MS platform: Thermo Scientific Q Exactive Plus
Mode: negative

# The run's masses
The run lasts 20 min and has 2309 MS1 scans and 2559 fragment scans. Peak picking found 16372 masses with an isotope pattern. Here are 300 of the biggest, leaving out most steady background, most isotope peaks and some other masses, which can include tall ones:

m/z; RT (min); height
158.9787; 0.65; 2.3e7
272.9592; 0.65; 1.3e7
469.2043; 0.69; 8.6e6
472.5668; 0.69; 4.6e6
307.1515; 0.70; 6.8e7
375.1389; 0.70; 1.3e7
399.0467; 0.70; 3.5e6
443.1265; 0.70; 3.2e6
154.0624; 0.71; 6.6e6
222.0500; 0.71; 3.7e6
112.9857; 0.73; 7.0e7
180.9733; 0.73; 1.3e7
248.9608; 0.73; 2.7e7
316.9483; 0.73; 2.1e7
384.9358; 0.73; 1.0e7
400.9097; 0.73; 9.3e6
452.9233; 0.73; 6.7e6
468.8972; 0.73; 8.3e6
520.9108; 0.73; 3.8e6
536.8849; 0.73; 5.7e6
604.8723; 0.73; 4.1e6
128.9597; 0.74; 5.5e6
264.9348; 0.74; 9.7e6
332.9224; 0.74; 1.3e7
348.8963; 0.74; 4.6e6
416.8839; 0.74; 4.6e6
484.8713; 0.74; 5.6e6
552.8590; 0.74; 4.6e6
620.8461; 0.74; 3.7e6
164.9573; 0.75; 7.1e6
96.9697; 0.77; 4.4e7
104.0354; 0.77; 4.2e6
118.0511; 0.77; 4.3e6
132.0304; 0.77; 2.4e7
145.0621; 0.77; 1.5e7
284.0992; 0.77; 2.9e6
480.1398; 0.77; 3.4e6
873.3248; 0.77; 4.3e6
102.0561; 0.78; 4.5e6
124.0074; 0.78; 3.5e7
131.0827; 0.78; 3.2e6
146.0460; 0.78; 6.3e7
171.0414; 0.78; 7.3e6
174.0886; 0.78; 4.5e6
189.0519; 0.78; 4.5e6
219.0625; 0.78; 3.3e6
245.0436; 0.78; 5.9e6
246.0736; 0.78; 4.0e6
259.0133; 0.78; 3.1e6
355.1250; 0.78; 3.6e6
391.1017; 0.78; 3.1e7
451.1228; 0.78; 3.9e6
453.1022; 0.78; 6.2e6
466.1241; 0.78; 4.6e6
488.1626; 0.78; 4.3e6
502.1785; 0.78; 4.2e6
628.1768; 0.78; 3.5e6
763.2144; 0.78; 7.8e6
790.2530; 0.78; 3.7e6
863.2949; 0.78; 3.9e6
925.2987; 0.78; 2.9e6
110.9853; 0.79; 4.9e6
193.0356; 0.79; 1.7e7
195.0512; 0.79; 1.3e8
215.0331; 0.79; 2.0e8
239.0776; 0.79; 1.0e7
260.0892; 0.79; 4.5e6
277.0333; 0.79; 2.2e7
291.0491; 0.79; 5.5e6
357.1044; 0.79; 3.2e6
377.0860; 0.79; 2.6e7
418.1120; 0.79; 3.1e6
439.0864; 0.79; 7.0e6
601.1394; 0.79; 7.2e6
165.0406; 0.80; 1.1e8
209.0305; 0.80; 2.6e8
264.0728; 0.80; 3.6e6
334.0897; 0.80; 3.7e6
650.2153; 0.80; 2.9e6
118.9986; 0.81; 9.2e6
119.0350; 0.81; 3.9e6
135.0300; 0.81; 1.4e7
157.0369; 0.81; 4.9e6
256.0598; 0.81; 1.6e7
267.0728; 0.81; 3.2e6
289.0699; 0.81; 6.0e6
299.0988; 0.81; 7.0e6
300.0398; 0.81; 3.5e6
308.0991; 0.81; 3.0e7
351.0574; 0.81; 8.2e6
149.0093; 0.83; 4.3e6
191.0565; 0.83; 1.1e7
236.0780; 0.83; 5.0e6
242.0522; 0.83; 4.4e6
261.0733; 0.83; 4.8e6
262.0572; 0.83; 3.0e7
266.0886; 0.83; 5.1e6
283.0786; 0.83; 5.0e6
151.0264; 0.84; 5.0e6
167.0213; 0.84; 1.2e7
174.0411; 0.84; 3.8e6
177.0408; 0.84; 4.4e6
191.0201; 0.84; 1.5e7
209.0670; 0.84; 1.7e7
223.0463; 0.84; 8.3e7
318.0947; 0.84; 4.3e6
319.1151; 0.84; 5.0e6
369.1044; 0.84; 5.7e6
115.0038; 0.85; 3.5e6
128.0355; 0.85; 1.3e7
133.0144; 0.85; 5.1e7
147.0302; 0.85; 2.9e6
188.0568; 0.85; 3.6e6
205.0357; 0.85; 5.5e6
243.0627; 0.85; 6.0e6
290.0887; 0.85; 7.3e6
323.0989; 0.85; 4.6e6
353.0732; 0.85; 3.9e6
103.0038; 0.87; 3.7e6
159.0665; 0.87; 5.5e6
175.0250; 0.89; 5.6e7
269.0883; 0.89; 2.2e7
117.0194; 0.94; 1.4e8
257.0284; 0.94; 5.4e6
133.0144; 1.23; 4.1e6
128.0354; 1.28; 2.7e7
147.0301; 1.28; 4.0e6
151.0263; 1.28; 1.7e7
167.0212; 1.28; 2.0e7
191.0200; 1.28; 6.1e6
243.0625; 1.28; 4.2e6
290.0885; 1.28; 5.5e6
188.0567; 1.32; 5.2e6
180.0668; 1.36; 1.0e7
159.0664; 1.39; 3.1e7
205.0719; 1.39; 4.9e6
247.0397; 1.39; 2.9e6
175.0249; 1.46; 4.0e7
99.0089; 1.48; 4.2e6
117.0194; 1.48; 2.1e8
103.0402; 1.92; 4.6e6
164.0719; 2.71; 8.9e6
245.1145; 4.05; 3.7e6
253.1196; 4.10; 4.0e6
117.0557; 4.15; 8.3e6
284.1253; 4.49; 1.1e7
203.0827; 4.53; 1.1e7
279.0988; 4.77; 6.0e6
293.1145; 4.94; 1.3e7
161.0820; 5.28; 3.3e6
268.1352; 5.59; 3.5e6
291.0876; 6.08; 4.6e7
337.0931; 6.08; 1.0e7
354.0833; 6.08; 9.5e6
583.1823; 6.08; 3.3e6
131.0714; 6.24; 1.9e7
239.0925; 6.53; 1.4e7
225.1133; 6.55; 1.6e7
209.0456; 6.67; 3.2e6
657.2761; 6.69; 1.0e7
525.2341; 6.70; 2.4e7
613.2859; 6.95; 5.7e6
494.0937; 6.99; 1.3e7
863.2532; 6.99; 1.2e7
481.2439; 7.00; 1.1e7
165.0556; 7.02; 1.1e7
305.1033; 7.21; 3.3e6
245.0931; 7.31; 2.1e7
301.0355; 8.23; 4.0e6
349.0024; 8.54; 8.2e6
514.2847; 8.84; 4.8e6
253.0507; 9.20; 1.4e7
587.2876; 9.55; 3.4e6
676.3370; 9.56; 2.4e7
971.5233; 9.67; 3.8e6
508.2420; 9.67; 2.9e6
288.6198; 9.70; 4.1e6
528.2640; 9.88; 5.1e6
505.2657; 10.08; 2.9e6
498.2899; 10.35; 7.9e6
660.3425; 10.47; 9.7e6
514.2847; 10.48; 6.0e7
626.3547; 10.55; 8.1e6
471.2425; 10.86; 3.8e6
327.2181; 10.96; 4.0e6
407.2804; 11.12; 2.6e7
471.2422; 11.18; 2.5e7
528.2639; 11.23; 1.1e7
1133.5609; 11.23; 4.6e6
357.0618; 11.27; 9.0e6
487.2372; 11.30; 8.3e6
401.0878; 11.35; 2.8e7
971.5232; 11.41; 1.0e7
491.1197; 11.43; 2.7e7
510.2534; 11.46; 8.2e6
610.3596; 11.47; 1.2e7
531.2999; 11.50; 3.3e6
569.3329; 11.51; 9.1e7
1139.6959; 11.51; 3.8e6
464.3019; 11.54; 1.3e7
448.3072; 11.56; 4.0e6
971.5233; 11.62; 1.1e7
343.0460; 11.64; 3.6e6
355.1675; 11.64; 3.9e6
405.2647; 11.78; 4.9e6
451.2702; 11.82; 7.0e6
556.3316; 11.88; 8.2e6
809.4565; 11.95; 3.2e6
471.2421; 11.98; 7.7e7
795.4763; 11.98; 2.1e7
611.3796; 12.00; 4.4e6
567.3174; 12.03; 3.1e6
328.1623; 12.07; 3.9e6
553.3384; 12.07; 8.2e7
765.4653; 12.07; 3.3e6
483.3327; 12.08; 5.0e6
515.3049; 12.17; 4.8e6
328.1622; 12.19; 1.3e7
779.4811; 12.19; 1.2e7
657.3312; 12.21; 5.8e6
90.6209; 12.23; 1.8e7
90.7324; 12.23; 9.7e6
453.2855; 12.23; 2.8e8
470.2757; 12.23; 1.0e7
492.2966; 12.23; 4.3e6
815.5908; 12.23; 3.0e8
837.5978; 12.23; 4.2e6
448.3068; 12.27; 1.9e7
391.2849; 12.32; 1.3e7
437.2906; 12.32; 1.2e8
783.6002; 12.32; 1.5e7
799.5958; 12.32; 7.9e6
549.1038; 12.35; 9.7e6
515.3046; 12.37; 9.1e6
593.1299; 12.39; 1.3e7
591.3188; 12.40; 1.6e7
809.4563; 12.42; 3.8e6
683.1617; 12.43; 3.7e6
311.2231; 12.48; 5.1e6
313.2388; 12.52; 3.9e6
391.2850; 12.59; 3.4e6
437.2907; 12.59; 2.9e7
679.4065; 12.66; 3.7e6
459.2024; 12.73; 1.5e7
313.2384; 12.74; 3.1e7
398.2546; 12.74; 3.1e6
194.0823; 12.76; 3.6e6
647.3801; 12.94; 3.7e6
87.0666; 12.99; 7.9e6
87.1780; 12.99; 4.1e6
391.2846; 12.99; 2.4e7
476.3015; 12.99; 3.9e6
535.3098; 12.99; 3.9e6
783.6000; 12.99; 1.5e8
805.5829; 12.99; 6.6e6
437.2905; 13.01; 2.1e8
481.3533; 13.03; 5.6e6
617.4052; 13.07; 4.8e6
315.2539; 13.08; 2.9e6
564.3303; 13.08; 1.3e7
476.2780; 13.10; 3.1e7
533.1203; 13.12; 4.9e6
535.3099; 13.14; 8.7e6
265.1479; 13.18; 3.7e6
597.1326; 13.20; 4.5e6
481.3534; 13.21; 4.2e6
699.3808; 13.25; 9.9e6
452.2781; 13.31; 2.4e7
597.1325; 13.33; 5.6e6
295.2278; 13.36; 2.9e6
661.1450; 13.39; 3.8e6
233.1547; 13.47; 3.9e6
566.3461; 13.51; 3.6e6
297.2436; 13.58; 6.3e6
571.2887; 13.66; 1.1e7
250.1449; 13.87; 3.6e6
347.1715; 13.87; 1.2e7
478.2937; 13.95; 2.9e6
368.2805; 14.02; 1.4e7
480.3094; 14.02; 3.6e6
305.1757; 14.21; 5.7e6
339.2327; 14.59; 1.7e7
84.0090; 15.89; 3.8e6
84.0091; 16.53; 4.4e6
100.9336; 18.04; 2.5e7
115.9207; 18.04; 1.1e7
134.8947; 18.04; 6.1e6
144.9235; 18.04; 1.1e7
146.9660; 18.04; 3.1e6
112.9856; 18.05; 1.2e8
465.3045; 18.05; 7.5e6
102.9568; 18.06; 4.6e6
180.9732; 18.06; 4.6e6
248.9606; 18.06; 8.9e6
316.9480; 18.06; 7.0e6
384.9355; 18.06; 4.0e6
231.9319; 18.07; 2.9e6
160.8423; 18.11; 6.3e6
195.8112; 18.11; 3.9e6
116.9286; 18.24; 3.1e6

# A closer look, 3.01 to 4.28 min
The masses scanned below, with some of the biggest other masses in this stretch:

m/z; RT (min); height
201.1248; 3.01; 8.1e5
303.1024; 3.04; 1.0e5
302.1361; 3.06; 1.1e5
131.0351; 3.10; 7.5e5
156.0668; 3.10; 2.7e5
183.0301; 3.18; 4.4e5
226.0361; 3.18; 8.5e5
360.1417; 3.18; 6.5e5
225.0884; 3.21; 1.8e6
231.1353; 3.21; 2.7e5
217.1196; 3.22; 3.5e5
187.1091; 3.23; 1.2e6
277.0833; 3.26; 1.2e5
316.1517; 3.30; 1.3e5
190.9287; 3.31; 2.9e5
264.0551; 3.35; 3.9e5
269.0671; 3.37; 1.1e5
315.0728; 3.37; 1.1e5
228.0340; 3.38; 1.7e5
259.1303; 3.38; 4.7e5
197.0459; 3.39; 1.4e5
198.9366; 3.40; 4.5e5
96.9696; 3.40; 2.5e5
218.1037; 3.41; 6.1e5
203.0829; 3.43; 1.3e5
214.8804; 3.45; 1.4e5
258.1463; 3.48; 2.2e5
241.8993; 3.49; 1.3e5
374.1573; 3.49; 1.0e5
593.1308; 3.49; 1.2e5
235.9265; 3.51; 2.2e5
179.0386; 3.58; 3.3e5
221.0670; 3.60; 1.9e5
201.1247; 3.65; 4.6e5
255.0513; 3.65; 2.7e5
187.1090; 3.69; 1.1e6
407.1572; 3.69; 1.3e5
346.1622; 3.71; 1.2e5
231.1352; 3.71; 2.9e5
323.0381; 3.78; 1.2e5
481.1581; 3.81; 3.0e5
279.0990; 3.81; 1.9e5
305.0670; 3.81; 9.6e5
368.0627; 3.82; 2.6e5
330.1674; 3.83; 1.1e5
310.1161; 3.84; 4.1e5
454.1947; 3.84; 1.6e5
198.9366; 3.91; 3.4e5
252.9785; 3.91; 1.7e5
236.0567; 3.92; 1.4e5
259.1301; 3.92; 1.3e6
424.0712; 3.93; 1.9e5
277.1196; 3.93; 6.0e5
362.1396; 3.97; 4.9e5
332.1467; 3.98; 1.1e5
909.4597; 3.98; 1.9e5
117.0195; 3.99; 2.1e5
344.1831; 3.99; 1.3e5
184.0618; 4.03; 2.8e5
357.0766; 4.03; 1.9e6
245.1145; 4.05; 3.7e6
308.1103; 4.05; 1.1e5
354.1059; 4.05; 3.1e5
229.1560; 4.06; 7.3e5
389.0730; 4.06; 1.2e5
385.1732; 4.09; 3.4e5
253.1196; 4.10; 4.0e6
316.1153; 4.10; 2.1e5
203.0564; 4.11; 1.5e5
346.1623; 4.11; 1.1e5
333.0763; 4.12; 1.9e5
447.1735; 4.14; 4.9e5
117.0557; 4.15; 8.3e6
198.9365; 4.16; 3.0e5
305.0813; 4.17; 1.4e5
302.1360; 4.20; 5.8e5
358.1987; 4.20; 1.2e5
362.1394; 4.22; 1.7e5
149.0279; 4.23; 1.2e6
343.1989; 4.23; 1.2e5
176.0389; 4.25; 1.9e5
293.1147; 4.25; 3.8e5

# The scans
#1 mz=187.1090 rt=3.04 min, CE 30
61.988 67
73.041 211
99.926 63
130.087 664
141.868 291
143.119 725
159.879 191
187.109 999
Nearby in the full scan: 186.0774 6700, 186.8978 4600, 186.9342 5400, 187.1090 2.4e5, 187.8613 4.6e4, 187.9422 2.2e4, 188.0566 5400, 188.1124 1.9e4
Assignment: [M-H]- of C8H16N2O3; a weak lead is Gly-Leu, CC(C)CC(NC(=O)CN)C(=O)O or something close to it. Class: Carboxylic acids and derivatives.
Peak assignments: m/z 73.041 C2H5N2O-; m/z 130.087 C6H12NO2-; m/z 143.119 C7H15N2O-; m/z 187.109 C8H15N2O3- (precursor)

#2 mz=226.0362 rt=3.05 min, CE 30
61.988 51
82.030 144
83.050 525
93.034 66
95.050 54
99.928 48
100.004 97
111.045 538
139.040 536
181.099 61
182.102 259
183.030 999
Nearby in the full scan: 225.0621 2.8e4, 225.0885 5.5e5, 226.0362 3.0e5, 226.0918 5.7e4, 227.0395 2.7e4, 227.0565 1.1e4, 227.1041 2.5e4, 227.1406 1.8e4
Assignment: Likely formula C9H9NO6 ([M-H]-, ion C9H8NO6-).
Peak assignments: m/z 82.030 C4H4NO-; m/z 93.034 C6H5O-; m/z 95.050 C6H7O-; m/z 100.004 C3H2NO3-; m/z 111.045 C6H7O2-; m/z 139.040 C7H7O3-; m/z 183.030 C8H7O5-

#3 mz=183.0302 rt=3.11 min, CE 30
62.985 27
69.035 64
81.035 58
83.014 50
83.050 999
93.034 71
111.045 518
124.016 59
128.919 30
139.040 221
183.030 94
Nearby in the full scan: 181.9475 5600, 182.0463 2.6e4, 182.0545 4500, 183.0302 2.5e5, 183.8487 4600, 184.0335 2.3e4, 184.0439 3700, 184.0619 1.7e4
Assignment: Appears at about the same time as scan 2, whose fragments include this mass, so it may be a piece broken off in the ion source. From this scan alone: Ion formula C8H7O5-; adduct and structure open.
Peak assignments: m/z 69.035 C4H5O-; m/z 81.035 C5H5O-; m/z 83.014 C4H3O2-; m/z 83.050 C5H7O-; m/z 93.034 C6H5O-; m/z 111.045 C6H7O2-; m/z 139.040 C7H7O3-; m/z 183.030 C8H7O5- (precursor)

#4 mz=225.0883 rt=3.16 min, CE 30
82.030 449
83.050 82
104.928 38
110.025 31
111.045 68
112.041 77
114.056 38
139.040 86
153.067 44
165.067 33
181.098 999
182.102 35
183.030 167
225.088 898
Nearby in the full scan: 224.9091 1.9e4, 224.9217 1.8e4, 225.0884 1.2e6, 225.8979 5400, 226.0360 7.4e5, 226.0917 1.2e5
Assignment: Likely formula C10H14N2O4 ([M-H]-, ion C10H13N2O4-). Class: Carboxylic acids and derivatives.
Chance of each structure for C10H14N2O4 [M-H]-: Cyclo(Pro-Glu), O=C(O)CCC1NC(=O)C2CCCN2C1=O: 48%; O=C(O)C1CCC(=O)N1C(=O)C1CCCN1: 9%; PyroGlu-Pro, O=C1CCC(C(=O)N2CCCC2C(=O)O)N1: 7%; 3-(1-cyclobutyl-2,5-dioxoimidazolidin-4-yl)propanoic acid, O=C(O)CCC1NC(=O)N(C2CCC2)C1=O: 4%; none of these: 32%
Peak assignments: m/z 82.030 C4H4NO-; m/z 83.050 C5H7O-; m/z 111.045 C6H7O2-; m/z 112.041 C5H6NO2-; m/z 139.040 C7H7O3-; m/z 153.067 C7H9N2O2-; m/z 181.098 C9H13N2O2-; m/z 225.088 C10H13N2O4- (precursor)

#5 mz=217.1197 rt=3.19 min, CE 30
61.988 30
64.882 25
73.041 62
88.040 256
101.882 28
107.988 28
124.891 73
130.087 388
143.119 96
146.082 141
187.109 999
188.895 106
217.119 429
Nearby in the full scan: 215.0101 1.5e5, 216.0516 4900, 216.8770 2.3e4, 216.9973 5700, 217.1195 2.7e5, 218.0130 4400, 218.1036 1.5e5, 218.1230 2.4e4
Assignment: Likely formula C9H18N2O4 ([M-H]-, ion C9H17N2O4-). Class: Carboxylic acids and derivatives.
Chance of each structure for C9H18N2O4 [M-H]-: Serylleucine, CC(C)CC(NC(=O)C(N)CO)C(=O)O: 19%; Ser-Ile, CCC(C)C(NC(=O)C(N)CO)C(=O)O: 11%; CCC(C)C(N)C(=O)OC(=O)C(N)CO: 4%; none of these: 66%
Peak assignments: m/z 73.041 C2H5N2O-; m/z 88.040 C3H6NO2-; m/z 130.087 C6H12NO2-; m/z 143.119 C7H15N2O-; m/z 146.082 C6H12NO3-; m/z 187.109 C8H15N2O3-; m/z 217.119 C9H17N2O4- (precursor)

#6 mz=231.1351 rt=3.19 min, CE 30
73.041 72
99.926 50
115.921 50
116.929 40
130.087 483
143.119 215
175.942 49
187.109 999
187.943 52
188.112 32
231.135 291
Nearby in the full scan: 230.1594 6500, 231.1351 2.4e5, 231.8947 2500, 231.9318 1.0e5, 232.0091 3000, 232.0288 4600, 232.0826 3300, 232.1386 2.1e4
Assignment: Likely formula C10H20N2O4 ([M-H]-, ion C10H19N2O4-). Class: Carboxylic acids and derivatives.
Peak assignments: m/z 73.041 C2H5N2O-; m/z 130.087 C6H12NO2-; m/z 143.119 C7H15N2O-; m/z 187.109 C8H15N2O3-; m/z 231.135 C10H19N2O4- (precursor)

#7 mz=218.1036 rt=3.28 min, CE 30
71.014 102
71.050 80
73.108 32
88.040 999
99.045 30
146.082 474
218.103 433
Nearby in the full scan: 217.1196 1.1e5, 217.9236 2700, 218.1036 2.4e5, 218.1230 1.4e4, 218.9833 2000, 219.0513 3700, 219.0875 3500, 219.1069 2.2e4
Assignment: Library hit: pantothenic acid; C9H17NO5; [M-H]-; CC(C)(CO)C(O)C(=O)NCCC(=O)O.
Peak assignments: m/z 71.014 C3H3O2-; m/z 71.050 C4H7O-; m/z 88.040 C3H6NO2-; m/z 99.045 C5H7O2-; m/z 146.082 C6H12NO3-; m/z 218.103 C9H16NO5- (precursor)

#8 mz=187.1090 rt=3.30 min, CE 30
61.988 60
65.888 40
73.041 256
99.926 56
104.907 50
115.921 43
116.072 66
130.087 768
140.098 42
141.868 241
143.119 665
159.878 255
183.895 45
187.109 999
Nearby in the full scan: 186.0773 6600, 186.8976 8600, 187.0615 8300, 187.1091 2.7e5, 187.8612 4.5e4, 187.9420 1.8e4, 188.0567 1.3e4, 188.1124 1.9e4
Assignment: [M-H]- of C8H16N2O3; a weak lead is Gly-Leu, CC(C)CC(NC(=O)CN)C(=O)O or something close to it. Class: Carboxylic acids and derivatives.
Peak assignments: m/z 73.041 C2H5N2O-; m/z 116.072 C5H10NO2-; m/z 130.087 C6H12NO2-; m/z 143.119 C7H15N2O-; m/z 187.109 C8H15N2O3- (precursor)

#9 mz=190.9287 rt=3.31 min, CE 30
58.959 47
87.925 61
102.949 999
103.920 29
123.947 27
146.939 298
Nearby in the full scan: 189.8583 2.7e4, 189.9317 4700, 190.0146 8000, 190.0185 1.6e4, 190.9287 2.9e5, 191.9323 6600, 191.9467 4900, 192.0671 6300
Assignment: Likely inorganic or metal-containing ion.

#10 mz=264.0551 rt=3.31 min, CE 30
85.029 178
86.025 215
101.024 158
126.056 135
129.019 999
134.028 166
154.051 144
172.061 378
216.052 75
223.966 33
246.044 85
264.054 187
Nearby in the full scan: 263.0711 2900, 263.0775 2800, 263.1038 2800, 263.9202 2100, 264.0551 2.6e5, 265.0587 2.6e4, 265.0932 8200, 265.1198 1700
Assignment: Likely formula C9H15NO6S ([M-H]-, ion C9H14NO6S-). Class: Carboxylic acids and derivatives.
Peak assignments: m/z 85.029 C4H5O2-; m/z 86.025 C3H4NO2-; m/z 101.024 C4H5O3-; m/z 126.056 C6H8NO2-; m/z 129.019 C5H5O4-; m/z 134.028 C4H8NO2S-; m/z 154.051 C7H8NO3-; m/z 172.061 C7H10NO4-; m/z 216.052 C8H10NO6-; m/z 246.044 C9H12NO5S-; m/z 264.054 C9H14NO6S- (precursor)

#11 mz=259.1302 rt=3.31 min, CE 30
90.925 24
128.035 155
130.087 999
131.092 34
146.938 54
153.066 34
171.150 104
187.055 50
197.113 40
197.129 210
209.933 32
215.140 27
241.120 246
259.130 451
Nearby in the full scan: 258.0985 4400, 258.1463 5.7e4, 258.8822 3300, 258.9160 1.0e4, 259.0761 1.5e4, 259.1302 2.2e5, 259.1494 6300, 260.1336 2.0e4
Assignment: Likely formula C11H20N2O5 ([M-H]-, ion C11H19N2O5-). Class: Carboxylic acids and derivatives.
Chance of each structure for C11H20N2O5 [M-H]-: Glu-Leu, CC(C)CC(NC(=O)C(N)CCC(=O)O)C(=O)O: 18%; glutamylisoleucine, CCC(C)C(NC(=O)C(N)CCC(=O)O)C(=O)O: 11%; none of these: 71%
Peak assignments: m/z 128.035 C5H6NO3-; m/z 130.087 C6H12NO2-; m/z 171.150 C9H19N2O-; m/z 197.129 C10H17N2O2-; m/z 241.120 C11H17N2O4-; m/z 259.130 C11H19N2O5- (precursor)

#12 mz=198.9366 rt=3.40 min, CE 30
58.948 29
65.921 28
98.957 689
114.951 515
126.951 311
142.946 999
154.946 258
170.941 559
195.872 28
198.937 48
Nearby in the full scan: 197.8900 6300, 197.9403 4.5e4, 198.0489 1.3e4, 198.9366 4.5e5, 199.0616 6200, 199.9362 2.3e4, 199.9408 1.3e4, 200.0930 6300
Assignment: Likely inorganic or metal-containing ion.

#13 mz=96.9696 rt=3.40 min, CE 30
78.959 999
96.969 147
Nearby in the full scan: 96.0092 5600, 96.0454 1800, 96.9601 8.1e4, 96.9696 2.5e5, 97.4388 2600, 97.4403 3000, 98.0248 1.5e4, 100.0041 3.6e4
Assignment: Ion formula CH2ClO3-; adduct and structure open. A better scan would help confirm this.
Chance of each structure for CH3ClO3 [M-H]-: chloromethanetriol, OC(O)(O)Cl: 21%; none of these: 79%
Peak assignments: m/z 78.959 CClO2-; m/z 96.969 CH2ClO3- (precursor)

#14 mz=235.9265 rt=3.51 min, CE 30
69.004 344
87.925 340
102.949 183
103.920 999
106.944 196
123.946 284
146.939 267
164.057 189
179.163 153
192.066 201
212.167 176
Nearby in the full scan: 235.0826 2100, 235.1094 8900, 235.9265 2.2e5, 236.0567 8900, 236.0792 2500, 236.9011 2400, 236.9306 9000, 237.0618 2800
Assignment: Likely inorganic or metal-containing ion.

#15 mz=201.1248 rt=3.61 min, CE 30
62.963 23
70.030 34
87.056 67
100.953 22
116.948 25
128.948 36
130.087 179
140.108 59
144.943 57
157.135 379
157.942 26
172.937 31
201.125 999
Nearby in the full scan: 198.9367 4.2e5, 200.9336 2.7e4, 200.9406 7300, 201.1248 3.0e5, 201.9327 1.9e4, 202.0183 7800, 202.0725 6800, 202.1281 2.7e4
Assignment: C9H18N2O3, seen as [M-H]-. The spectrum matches Ala-Leu, NC(C)C(=O)NC(CC(C)C)C(=O)O (MSI level 2). Alternative with the same formula: Ala-Ile (CCC(C)C(NC(=O)C(C)N)C(=O)O). Belongs to Carboxylic acids and derivatives.
Peak assignments: m/z 70.030 C3H4NO-; m/z 87.056 C3H7N2O-; m/z 130.087 C6H12NO2-; m/z 140.108 C8H14NO-; m/z 157.135 C8H17N2O-; m/z 201.125 C9H17N2O3- (precursor)

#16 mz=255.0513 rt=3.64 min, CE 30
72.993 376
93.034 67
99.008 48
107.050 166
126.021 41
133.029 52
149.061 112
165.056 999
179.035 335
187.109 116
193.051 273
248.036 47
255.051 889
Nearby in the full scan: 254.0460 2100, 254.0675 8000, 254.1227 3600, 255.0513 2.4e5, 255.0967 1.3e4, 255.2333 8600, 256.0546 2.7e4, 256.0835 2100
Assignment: Putatively Piscidic Acid (C11H12O7, [M-H]-): O=C(O)C(O)C(O)(Cc1ccc(O)cc1)C(=O)O Regioisomers cannot be ruled out by MS2.
Peak assignments: m/z 72.993 C2HO3-; m/z 93.034 C6H5O-; m/z 99.008 C4H3O3-; m/z 107.050 C7H7O-; m/z 133.029 C8H5O2-; m/z 149.061 C9H9O2-; m/z 165.056 C9H9O3-; m/z 179.035 C9H7O4-; m/z 193.051 C10H9O4-; m/z 255.051 C11H11O7- (precursor)

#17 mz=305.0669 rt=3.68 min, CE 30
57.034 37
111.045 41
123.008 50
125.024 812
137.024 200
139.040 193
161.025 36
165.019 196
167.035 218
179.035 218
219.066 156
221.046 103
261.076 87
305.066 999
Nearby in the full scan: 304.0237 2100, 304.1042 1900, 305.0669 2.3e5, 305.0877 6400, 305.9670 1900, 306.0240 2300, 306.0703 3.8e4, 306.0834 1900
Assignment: Neutral formula C15H14O7 ([M-H]-); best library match Epigallocatechin, SMILES c1c(O)cc(O)c2c1OC(c1cc(O)c(O)c(O)c1)C(O)C2.
Peak assignments: m/z 125.024 C6H5O3-; m/z 137.024 C7H5O3-; m/z 139.040 C7H7O3-; m/z 165.019 C8H5O4-; m/z 167.035 C8H7O4-; m/z 179.035 C9H7O4-; m/z 219.066 C12H11O4-; m/z 221.046 C11H9O5-; m/z 261.076 C14H13O5-; m/z 305.066 C15H13O7- (precursor)

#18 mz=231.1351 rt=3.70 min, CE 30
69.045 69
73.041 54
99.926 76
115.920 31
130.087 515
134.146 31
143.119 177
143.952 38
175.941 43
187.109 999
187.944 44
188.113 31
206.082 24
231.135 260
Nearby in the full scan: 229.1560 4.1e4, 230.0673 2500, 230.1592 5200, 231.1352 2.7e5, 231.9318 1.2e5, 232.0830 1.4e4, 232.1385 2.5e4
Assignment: Likely formula C10H20N2O4 ([M-H]-, ion C10H19N2O4-). Class: Carboxylic acids and derivatives.
Peak assignments: m/z 69.045 C3H5N2-; m/z 73.041 C2H5N2O-; m/z 130.087 C6H12NO2-; m/z 143.119 C7H15N2O-; m/z 187.109 C8H15N2O3-; m/z 231.135 C10H19N2O4- (precursor)

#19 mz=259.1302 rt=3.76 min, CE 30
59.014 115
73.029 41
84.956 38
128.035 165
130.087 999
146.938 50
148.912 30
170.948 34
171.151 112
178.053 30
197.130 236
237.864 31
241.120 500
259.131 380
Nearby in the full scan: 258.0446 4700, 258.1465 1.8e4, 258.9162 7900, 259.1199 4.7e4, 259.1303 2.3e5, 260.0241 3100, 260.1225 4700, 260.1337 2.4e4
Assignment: Likely formula C11H20N2O5 ([M-H]-, ion C11H19N2O5-). Class: Carboxylic acids and derivatives.
Chance of each structure for C11H20N2O5 [M-H]-: Glu-Leu, CC(C)CC(NC(=O)C(N)CCC(=O)O)C(=O)O: 18%; glutamylisoleucine, CCC(C)C(NC(=O)C(N)CCC(=O)O)C(=O)O: 11%; none of these: 71%
Peak assignments: m/z 59.014 C2H3O2-; m/z 73.029 C3H5O2-; m/z 128.035 C5H6NO3-; m/z 130.087 C6H12NO2-; m/z 171.151 C9H19N2O-; m/z 197.130 C10H17N2O2-; m/z 241.120 C11H17N2O4-; m/z 259.131 C11H19N2O5- (precursor)

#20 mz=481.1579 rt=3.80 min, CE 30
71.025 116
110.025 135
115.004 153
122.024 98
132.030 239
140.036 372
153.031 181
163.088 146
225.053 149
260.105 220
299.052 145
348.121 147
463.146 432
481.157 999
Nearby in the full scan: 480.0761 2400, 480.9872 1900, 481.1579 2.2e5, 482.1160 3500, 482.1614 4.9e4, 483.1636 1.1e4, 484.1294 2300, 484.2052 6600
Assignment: Precursor ion composition C19H20F3N8O4-; no structure assigned.
Peak assignments: m/z 71.025 C2H3N2O-; m/z 115.004 C4H3O4-; m/z 122.024 C6H4NO2-; m/z 132.030 C4H6NO4-; m/z 260.105 C10H15FN3O4-; m/z 348.121 C17H14N7O2-; m/z 463.146 C19H18F3N8O3-; m/z 481.157 C19H20F3N8O4- (precursor)

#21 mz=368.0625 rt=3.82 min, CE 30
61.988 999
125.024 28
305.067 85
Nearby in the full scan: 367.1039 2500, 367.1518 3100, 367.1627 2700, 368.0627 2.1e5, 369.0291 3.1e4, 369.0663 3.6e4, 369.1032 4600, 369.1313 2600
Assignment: Level 4: C15H14NO10-.

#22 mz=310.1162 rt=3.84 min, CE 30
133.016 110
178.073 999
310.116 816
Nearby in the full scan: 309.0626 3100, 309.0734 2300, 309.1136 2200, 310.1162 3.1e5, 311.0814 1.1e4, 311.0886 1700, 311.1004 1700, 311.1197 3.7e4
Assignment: [M-H]- of C12H17N5O5; a weak lead is N2,N2-Dimethylguanosine, CN(C)c1nc2c(ncn2C2OC(CO)C(O)C2O)c(=O)[nH]1 or something close to it. Class: Purine nucleosides.
Chance of each structure for C12H17N5O5 [M-H]-: N2,N2-Dimethylguanosine, CN(C)c1nc2c(ncn2C2OC(CO)C(O)C2O)c(=O)[nH]1: 29%; none of these: 71%
Peak assignments: m/z 178.073 C7H8N5O-; m/z 310.116 C12H16N5O5- (precursor)

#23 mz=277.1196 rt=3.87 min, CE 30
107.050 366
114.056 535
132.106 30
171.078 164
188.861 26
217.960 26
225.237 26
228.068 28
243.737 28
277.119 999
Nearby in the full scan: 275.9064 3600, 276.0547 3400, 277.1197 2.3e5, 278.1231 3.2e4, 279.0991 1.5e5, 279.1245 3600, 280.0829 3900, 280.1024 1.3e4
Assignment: Ion formula C14H17N2O4-; adduct and structure open.
Peak assignments: m/z 107.050 C7H7O-; m/z 114.056 C5H8NO2-; m/z 171.078 C7H11N2O3-; m/z 277.119 C14H17N2O4- (precursor)

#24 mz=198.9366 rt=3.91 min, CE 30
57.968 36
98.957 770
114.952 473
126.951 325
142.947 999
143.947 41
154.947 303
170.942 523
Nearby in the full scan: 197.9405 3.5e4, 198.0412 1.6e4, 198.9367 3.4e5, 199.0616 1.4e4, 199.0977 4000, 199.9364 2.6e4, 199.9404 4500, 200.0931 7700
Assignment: Likely inorganic or metal-containing ion.

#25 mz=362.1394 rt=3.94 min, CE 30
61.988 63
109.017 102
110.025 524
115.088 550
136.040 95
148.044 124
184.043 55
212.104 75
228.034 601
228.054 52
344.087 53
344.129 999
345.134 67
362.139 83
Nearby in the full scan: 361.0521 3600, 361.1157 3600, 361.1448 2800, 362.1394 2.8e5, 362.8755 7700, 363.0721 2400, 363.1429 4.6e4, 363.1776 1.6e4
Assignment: [M-H]- of C14H25N3O6S; a weak lead is Val-Asp-Met, CSCCC(NC(=O)C(CC(=O)O)NC(=O)C(N)C(C)C)C(=O)O or something close to it. Class: Polypeptides.
Peak assignments: m/z 109.017 C5H3NO2-•; m/z 110.025 C5H4NO2-; m/z 115.088 C5H11N2O-; m/z 136.040 C7H6NO2-; m/z 148.044 C5H10NO2S-; m/z 184.043 C8H10NO2S-; m/z 212.104 C9H14N3O3-; m/z 228.034 C9H10NO4S-; m/z 228.054 C6H14NO6S-; m/z 344.129 C14H22N3O5S-; m/z 362.139 C14H24N3O6S- (precursor)

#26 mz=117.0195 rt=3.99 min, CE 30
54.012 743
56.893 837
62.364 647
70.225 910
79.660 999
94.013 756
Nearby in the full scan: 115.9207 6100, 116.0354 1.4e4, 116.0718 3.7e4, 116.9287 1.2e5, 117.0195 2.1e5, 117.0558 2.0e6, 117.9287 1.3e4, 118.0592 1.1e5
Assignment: Ion formula C4H5O4-; adduct and structure open. Much of the strong signal is not assigned to this ion. The spectrum may be mixed.

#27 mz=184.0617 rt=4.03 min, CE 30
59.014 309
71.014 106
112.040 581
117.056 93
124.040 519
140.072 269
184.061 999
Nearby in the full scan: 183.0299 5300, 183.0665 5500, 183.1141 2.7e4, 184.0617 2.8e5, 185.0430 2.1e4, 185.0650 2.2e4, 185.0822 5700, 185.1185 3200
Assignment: Ion formula C8H10NO4-; adduct and structure open.
Peak assignments: m/z 59.014 C2H3O2-; m/z 71.014 C3H3O2-; m/z 112.040 C5H6NO2-; m/z 117.056 C5H9O3-; m/z 124.040 C6H6NO2-; m/z 140.072 C7H10NO2-; m/z 184.061 C8H10NO4- (precursor)

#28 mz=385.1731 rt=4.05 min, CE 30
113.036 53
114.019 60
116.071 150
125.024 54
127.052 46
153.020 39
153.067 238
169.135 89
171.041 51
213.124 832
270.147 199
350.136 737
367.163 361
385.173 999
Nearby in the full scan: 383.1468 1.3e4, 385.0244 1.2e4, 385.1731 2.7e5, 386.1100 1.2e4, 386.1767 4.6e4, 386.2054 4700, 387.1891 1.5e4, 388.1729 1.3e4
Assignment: Likely formula C16H26N4O7 ([M-H]-, ion C16H25N4O7-). Class: Polypeptides.
Chance of each structure for C16H26N4O7 [M-H]-: CC(C)C(NC(=O)C1CCCN1C(=O)CNC(=O)C(N)CC(=O)O)C(=O)O (in silico): 21%; none of these: 79%
Peak assignments: m/z 113.036 C4H5N2O2-; m/z 114.019 C4H4NO3-; m/z 116.071 C5H10NO2-; m/z 125.024 C6H5O3-; m/z 127.052 C5H7N2O2-; m/z 153.020 C7H5O4-; m/z 153.067 C7H9N2O2-; m/z 169.135 C9H17N2O-; m/z 171.041 C6H7N2O4-; m/z 213.124 C10H17N2O3-; m/z 270.147 C12H20N3O4-; m/z 350.136 C16H20N3O6-; m/z 367.163 C16H23N4O6-; m/z 385.173 C16H25N4O7- (precursor)

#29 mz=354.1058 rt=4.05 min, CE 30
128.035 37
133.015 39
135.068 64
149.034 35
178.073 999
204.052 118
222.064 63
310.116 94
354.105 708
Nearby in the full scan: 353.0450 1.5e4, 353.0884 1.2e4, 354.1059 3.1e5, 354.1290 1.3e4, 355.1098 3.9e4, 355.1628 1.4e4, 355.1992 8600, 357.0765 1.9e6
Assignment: Likely formula C13H17N5O7 ([M-H]-, ion C13H16N5O7-).
Chance of each structure for C13H17N5O7 [M-H]-: CC(Nc1nc(O)c2ncn(C3OC(CO)C(O)C3O)c2n1)C(=O)O: 17%; CC(C(=O)O)C12N=CN(C3OC(CO)C(O)C3O)C1=NC(=N)NC2=O: 3%; none of these: 80%
Peak assignments: m/z 135.068 C6H7N4-; m/z 178.073 C7H8N5O-; m/z 204.052 C8H6N5O2-; m/z 310.116 C12H16N5O5-; m/z 354.105 C13H16N5O7- (precursor)

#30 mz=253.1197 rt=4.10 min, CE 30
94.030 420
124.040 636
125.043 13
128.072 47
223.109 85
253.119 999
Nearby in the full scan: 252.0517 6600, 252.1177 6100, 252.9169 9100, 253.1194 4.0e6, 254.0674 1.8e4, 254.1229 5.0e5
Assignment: Likely formula C12H18N2O4 ([M-H]-, ion C12H17N2O4-).
Chance of each structure for C12H18N2O4 [M-H]-: pyrraline, NC(CCCCn1c(C=O)ccc1CO)C(=O)O: 23%; Pyridosine, Cc1cc(=O)c(O)cn1CCCCC(N)C(=O)O: 6%; NC(CCCC[n+]1cc([O-])cc(CO)c1)C(=O)O: 3%; CCCCC(Nn1c(C=O)ccc1CO)C(=O)O: 3%; none of these: 65%
Peak assignments: m/z 94.030 C5H4NO-; m/z 124.040 C6H6NO2-; m/z 128.072 C6H10NO2-; m/z 223.109 C11H15N2O3-; m/z 253.119 C12H17N2O4- (precursor)

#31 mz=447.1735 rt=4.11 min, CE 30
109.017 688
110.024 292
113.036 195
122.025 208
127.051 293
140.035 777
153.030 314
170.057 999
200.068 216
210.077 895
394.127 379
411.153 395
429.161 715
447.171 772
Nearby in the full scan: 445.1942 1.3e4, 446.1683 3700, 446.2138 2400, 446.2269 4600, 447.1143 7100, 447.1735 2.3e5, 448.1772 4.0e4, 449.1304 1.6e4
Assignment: No formula scored well. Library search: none.

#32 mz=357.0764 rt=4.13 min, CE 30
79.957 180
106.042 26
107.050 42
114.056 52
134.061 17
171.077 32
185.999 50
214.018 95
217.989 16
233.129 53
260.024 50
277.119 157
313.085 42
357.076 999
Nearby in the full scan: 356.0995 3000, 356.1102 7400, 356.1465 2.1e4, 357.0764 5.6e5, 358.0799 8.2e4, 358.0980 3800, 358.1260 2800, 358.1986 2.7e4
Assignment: Likely formula C14H18N2O7S ([M-H]-, ion C14H17N2O7S-). Class: Carboxylic acids and derivatives.
Chance of each structure for C14H18N2O7S [M-H]-: NC(Cc1ccc(OS(=O)(=O)O)cc1)C(=O)N1CCCC1C(=O)O (in silico): 19%; none of these: 81%
Peak assignments: m/z 106.042 C7H6O-•; m/z 107.050 C7H7O-; m/z 114.056 C5H8NO2-; m/z 134.061 C8H8NO-; m/z 171.077 C7H11N2O3-; m/z 185.999 C7H6O4S-•; m/z 214.018 C8H8NO4S-; m/z 233.129 C13H17N2O2-; m/z 260.024 C9H10NO6S-; m/z 277.119 C14H17N2O4-; m/z 357.076 C14H17N2O7S- (precursor)

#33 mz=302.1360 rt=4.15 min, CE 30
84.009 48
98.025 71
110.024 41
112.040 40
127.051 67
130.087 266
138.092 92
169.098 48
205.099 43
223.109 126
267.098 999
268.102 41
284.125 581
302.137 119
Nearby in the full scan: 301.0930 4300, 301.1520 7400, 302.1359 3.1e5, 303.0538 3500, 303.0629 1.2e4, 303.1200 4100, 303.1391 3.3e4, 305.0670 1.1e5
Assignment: Likely formula C12H21N3O6 ([M-H]-, ion C12H20N3O6-). Class: Polypeptides.
Chance of each structure for C12H21N3O6 [M-H]-: Asp-Gly-Leu, CC(C)CC(NC(=O)CNC(=O)C(N)CC(=O)O)C(=O)O: 18%; Asp-Gly-Ile, CCC(C)C(NC(=O)CNC(=O)C(N)CC(=O)O)C(=O)O: 8%; none of these: 74%
Peak assignments: m/z 84.009 C3H2NO2-; m/z 98.025 C4H4NO2-; m/z 110.024 C5H4NO2-; m/z 127.051 C5H7N2O2-; m/z 130.087 C6H12NO2-; m/z 138.092 C8H12NO-; m/z 169.098 C8H13N2O2-; m/z 205.099 C11H13N2O2-; m/z 223.109 C11H15N2O3-; m/z 267.098 C12H15N2O5-; m/z 284.125 C12H18N3O5-; m/z 302.137 C12H20N3O6- (precursor)

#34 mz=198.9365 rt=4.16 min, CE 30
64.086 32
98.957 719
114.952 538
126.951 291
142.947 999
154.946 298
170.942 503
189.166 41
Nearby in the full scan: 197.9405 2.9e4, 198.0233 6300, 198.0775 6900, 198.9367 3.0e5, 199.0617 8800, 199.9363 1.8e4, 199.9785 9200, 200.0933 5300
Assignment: Likely inorganic or metal-containing ion.

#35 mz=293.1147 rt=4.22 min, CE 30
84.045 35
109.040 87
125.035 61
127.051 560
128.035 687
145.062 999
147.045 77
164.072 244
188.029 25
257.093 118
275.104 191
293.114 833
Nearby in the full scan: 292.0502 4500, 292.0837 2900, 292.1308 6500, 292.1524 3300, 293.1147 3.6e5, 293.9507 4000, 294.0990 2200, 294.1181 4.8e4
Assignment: Ion formula C14H17N2O5-; adduct and structure open.
Peak assignments: m/z 109.040 C5H5N2O-; m/z 125.035 C5H5N2O2-; m/z 127.051 C5H7N2O2-; m/z 128.035 C5H6NO3-; m/z 145.062 C5H9N2O3-; m/z 147.045 C9H7O2-; m/z 164.072 C9H10NO2-; m/z 257.093 C14H13N2O3-; m/z 275.104 C14H15N2O4-; m/z 293.114 C14H17N2O5- (precursor)

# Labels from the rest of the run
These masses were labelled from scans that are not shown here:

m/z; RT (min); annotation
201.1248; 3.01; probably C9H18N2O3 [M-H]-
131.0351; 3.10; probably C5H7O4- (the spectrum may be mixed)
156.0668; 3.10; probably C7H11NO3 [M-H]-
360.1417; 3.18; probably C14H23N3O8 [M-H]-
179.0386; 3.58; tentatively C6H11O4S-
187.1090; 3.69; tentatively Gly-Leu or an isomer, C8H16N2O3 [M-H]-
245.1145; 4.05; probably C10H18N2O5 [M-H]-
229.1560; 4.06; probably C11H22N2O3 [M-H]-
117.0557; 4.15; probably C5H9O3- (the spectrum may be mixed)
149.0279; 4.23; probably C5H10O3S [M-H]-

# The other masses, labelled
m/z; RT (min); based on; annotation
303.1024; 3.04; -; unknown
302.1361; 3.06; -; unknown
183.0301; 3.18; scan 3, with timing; C8H7O5-, probably an in-source fragment of the molecule that gives 226.0361 (C9H9NO6)
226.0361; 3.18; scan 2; probably C9H9NO6 [M-H]-
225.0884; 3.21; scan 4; probably C10H14N2O4 [M-H]-
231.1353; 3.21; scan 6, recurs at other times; probably C10H20N2O4 [M-H]- (perhaps background, or a peak's tail)
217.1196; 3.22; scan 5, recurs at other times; probably C9H18N2O4 [M-H]- (perhaps background, or a peak's tail)
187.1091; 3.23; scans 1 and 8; tentatively Gly-Leu or an isomer, C8H16N2O3 [M-H]-
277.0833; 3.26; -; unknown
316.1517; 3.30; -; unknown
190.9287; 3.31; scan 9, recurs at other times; probably an inorganic or metal-containing ion (perhaps background, or a peak's tail)
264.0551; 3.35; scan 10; probably C9H15NO6S [M-H]-
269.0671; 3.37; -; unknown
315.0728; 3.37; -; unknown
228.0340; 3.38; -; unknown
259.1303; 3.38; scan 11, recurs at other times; probably C11H20N2O5 [M-H]- (perhaps background, or a peak's tail)
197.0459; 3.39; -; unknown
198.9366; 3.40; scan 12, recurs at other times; probably an inorganic or metal-containing ion (perhaps background, or a peak's tail)
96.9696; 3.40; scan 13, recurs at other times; probably CH2ClO3- (perhaps background, or a peak's tail)
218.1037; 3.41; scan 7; putatively pantothenic acid, C9H17NO5 [M-H]-
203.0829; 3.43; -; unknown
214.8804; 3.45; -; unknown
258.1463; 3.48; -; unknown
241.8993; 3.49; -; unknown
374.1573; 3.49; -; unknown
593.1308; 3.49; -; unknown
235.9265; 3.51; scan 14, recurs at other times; probably an inorganic or metal-containing ion (perhaps background, or a peak's tail)
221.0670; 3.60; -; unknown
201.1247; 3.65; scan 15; putatively Ala-Leu or an isomer, C9H18N2O3 [M-H]-
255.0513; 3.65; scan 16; putatively Piscidic Acid, C11H12O7 [M-H]-
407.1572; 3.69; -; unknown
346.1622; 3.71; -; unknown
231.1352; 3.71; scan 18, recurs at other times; probably C10H20N2O4 [M-H]- (perhaps background, or a peak's tail)
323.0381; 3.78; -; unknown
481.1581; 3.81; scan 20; C19H20F3N8O4-
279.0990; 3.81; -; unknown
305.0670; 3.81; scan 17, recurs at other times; putatively Epigallocatechin, C15H14O7 [M-H]- (perhaps background, or a peak's tail)
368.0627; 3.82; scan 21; C15H14NO10-
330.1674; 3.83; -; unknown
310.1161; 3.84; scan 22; tentatively N2,N2-Dimethylguanosine or an isomer, C12H17N5O5 [M-H]-
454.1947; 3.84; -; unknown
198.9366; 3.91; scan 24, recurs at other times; probably an inorganic or metal-containing ion (perhaps background, or a peak's tail)
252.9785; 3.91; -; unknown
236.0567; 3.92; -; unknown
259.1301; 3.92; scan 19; probably C11H20N2O5 [M-H]-
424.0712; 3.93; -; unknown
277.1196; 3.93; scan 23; C14H17N2O4-
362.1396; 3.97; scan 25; tentatively Val-Asp-Met or an isomer, C14H25N3O6S [M-H]-
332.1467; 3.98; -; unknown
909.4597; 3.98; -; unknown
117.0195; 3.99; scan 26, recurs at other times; probably C4H5O4- (the spectrum may be mixed) (perhaps background, or a peak's tail)
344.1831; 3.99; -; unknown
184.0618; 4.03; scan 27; C8H10NO4-
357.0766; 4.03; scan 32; probably C14H18N2O7S [M-H]-
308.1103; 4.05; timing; probably [M+NO3]- of the molecule that gives 245.1145 (C10H18N2O5)
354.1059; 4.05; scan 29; probably C13H17N5O7 [M-H]-
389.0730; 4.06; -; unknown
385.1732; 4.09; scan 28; probably C16H26N4O7 [M-H]-
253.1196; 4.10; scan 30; probably C12H18N2O4 [M-H]-
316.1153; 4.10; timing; probably [M+NO3]- of the molecule that gives 253.1196 (C12H18N2O4)
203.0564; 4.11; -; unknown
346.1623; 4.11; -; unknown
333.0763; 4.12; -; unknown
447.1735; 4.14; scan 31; unknown
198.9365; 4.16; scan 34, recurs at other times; probably an inorganic or metal-containing ion (perhaps background, or a peak's tail)
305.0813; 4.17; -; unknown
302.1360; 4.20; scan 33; probably C12H21N3O6 [M-H]-
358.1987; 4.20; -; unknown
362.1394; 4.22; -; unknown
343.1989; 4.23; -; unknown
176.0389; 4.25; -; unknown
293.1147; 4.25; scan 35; C14H17N2O5-

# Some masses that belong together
- At 3.18 min, 2 masses probably come from one molecule, C9H9NO6: 226.0361 [M-H]- and 183.0301 fragment.
- At 4.05 min, 2 masses probably come from one molecule, C10H18N2O5: 245.1145 [M-H]- and 308.1103 [M+NO3]-.
- At 4.10 min, 2 masses probably come from one molecule, C12H18N2O4: 253.1196 [M-H]- and 316.1153 [M+NO3]-.